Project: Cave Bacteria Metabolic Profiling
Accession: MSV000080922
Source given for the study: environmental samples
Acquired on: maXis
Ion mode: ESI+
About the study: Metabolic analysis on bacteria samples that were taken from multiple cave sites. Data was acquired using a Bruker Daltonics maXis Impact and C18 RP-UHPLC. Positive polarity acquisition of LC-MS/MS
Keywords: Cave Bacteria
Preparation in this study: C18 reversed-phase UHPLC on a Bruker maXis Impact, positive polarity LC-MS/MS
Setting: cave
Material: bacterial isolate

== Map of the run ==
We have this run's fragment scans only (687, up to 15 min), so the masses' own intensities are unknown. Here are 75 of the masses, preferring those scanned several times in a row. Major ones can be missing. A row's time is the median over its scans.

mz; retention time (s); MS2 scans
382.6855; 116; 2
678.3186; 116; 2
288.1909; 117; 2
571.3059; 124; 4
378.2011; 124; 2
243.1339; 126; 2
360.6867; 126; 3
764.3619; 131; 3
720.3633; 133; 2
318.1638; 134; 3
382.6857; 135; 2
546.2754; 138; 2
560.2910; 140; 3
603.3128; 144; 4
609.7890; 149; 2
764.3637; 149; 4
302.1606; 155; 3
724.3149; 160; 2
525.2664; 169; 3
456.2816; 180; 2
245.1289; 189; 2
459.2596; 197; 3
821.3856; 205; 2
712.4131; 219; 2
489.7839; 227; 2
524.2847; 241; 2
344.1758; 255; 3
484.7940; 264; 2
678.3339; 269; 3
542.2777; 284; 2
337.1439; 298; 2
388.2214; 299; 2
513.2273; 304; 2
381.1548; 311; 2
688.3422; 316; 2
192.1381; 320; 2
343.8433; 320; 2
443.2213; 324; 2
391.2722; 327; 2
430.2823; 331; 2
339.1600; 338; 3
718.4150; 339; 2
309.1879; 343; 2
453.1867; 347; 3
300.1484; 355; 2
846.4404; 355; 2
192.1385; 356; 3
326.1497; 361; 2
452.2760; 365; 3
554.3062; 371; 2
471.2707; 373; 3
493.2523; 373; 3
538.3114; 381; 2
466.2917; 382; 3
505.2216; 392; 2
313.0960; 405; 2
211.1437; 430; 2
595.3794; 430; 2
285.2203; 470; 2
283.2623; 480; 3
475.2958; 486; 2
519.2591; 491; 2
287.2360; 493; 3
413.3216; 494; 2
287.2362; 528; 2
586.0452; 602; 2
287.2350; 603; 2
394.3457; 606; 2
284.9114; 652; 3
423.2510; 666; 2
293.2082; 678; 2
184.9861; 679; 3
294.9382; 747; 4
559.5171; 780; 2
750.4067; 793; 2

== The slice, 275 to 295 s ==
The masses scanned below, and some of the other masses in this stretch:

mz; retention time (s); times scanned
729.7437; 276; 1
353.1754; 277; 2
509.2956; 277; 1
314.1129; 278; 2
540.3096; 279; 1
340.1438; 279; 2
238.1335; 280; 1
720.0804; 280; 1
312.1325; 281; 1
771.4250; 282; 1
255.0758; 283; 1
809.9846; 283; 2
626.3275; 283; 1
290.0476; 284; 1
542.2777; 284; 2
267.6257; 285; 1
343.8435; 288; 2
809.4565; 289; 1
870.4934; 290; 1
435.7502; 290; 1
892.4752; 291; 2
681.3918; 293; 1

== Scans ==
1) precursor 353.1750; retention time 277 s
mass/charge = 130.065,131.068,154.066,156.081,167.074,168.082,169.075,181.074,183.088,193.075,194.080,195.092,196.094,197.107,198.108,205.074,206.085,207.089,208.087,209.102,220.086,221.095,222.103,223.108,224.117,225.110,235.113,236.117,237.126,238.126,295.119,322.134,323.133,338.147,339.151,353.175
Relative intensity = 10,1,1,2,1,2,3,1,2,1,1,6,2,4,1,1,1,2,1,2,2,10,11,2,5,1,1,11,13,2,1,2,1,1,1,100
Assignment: Likely formula C23H20N4 ([M+H]+, ion C23H21N4+).

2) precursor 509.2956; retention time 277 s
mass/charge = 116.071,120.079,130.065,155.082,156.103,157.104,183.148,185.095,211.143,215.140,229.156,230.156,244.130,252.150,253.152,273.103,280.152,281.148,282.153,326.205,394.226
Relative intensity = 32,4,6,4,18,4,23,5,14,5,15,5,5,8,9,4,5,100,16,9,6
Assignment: Likely formula C25H40N4O7 ([M+H]+, ion C25H41N4O7+). Class: Polypeptides.

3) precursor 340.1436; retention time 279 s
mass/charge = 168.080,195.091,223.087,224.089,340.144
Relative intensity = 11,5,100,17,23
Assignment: Ion formula probably C22H18N3O+.
Possible structures for C22H17N3O [M+H]+ (probability): 0.46 Lysiformine, Oc1cnc(Cc2c[nH]c3ccccc23)cc1-c1c[nH]c2ccccc12; 0.54 something else

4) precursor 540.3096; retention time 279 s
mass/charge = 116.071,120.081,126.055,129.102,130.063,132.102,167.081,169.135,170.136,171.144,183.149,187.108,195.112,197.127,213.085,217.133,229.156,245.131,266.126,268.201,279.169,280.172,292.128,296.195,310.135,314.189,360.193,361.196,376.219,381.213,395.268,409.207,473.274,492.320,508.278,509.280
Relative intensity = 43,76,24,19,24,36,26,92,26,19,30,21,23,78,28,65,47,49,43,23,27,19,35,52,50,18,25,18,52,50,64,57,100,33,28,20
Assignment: Fragments with one fitting formula: 116.071 C5H10NO2+.

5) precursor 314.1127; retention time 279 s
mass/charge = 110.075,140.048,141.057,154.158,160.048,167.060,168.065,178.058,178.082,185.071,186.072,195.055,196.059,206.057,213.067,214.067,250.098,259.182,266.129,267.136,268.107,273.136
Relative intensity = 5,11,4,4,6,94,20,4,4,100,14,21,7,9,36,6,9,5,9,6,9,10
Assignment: Fragments: 185.071 C11H9N2O+, 167.060 C11H7N2+. Tentatively CC(O)C(NC(=O)c1cc2c(cn1)[nH]c1ccccc12)C(=O)O (C16H15N3O4, [M+H]+).
Possible structures for C16H15N3O4 [M+H]+ (probability): 0.58 CC(O)C(NC(=O)c1cc2c(cn1)[nH]c1ccccc12)C(=O)O; 0.04 CC(O)C(NC(=O)c1nccc2c1[nH]c1ccccc12)C(=O)O (in silico); 0.38 something else

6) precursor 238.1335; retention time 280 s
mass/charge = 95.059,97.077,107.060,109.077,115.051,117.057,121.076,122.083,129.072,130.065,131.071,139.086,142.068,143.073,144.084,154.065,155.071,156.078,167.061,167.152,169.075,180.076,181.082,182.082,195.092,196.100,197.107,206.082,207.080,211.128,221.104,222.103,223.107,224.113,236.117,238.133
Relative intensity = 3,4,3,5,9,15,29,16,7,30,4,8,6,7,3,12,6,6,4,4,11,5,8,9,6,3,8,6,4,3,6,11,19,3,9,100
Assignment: Assigned ions: 130.065 C9H8N+, 121.076 C7H9N2+. Likely formula C15H15N3 ([M+H]+, ion C15H16N3+).

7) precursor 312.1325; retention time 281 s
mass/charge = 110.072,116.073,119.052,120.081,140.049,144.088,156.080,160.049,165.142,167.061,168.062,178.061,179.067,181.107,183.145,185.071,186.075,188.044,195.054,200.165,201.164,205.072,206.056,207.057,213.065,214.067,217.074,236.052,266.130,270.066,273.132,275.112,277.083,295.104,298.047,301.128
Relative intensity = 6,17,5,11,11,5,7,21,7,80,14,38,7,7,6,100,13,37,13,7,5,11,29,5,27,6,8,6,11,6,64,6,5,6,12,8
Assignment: Assigned product ions: 213.065 C12H9N2O2+, 206.056 C9H8N3O3+, 188.044 C9H6N3O2+, 185.071 C11H9N2O+, 178.061 C8H8N3O2+, 167.061 C11H7N2+. Tentatively CC(C)C(NC(=O)c1cc2c(cn1)[nH]c1ccccc12)C(=O)O (C17H17N3O3, [M+H]+).
Possible structures for C17H17N3O3 [M+H]+ (probability): 0.69 CC(C)C(NC(=O)c1cc2c(cn1)[nH]c1ccccc12)C(=O)O; 0.31 something else

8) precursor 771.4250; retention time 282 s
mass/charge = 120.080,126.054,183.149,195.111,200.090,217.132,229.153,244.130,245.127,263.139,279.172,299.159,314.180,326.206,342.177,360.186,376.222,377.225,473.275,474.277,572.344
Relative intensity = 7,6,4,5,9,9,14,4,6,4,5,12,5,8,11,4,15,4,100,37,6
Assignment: Ion formula probably C39H59N6O10+.

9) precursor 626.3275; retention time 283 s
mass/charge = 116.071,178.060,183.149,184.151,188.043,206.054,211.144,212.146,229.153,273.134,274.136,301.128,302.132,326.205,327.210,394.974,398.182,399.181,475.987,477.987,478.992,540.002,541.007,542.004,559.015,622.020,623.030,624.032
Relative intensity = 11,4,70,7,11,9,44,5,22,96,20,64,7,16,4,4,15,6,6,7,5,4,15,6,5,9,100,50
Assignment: Likely formula C31H43N7O7 ([M+H]+, ion C31H44N7O7+).

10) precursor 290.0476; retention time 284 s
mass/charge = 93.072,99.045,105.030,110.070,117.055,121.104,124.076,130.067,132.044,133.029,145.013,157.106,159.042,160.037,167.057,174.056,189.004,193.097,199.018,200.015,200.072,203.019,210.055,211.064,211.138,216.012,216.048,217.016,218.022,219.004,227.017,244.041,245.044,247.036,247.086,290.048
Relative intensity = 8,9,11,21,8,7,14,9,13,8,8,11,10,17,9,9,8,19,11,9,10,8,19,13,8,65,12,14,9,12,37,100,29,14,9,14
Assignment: Likely formula C14H11NO4S ([M+H]+, ion C14H12NO4S+). A better scan would help confirm this.
Possible structures for C14H11NO4S [M+H]+ (probability): 0.18 O=C1C2=C(SCCC(C(=O)O)N2)C(=O)c2ccccc21 (in silico); 0.82 something else

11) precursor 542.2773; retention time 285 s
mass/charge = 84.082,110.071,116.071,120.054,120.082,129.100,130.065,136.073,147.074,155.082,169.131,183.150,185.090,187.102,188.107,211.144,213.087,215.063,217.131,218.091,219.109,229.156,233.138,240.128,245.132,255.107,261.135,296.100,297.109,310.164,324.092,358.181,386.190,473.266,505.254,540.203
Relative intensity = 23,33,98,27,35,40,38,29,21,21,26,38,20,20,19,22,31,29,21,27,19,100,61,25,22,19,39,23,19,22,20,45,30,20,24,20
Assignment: Fragments with one fitting formula: 116.071 C5H10NO2+, 84.082 C5H10N+.

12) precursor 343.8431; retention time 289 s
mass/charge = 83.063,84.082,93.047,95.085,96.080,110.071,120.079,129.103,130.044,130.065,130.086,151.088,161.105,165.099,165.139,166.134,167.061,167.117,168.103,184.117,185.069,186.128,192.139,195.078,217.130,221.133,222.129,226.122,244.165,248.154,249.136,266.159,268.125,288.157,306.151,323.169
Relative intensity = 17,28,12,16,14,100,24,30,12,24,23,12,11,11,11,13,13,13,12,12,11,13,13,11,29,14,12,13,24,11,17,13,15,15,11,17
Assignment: Fragments with one fitting formula: 84.082 C5H10N+.

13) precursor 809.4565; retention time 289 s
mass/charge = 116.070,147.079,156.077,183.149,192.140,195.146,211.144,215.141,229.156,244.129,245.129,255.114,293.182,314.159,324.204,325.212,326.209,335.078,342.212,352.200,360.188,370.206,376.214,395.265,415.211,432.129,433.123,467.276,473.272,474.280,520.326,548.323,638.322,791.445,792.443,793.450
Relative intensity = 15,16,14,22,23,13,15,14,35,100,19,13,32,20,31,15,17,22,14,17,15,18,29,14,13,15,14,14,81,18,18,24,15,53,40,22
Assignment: Precursor loses H2O to 791.445. Fragments with one fitting formula: 116.070 C5H10NO2+.

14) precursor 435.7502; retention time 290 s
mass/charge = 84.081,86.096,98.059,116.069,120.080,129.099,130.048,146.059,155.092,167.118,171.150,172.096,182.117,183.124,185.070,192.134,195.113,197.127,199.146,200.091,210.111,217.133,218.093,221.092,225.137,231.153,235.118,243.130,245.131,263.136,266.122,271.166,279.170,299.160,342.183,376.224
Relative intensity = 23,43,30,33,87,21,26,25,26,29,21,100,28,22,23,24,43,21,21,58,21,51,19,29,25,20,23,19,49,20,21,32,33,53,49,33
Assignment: Fragments with one fitting formula: 116.069 C5H10NO2+, 86.096 C5H12N+, 84.081 C5H10N+.

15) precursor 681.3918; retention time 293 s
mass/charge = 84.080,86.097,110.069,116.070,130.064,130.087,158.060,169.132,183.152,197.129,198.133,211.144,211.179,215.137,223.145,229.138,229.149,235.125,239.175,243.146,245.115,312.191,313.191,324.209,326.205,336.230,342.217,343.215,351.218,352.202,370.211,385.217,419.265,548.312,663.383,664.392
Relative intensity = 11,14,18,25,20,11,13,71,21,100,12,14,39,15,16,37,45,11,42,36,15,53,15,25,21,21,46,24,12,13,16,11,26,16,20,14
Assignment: Precursor loses H2O to 663.383. Fragments with one fitting formula: 116.070 C5H10NO2+, 86.097 C5H12N+, 84.080 C5H10N+.

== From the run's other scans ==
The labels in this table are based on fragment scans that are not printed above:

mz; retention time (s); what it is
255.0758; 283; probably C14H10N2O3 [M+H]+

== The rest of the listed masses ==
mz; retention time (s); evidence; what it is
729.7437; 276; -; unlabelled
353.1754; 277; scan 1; probably C23H20N4 [M+H]+
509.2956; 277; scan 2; probably C25H40N4O7 [M+H]+
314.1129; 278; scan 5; tentatively CC(O)C(NC(=O)c1cc2c(cn1)[nH]c1ccccc12)C(=O)O, C16H15N3O4 [M+H]+
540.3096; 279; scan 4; unlabelled
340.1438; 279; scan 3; tentatively C22H18N3O+
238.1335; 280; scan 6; probably C15H15N3 [M+H]+
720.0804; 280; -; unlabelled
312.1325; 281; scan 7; tentatively CC(C)C(NC(=O)c1cc2c(cn1)[nH]c1ccccc12)C(=O)O, C17H17N3O3 [M+H]+
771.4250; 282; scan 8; tentatively C39H59N6O10+
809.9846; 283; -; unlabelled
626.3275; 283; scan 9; probably C31H43N7O7 [M+H]+
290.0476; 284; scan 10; probably C14H11NO4S [M+H]+
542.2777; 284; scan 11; unlabelled
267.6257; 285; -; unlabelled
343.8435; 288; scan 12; unlabelled
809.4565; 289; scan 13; unlabelled
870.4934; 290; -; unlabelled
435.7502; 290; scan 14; unlabelled
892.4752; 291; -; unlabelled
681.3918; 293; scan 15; unlabelled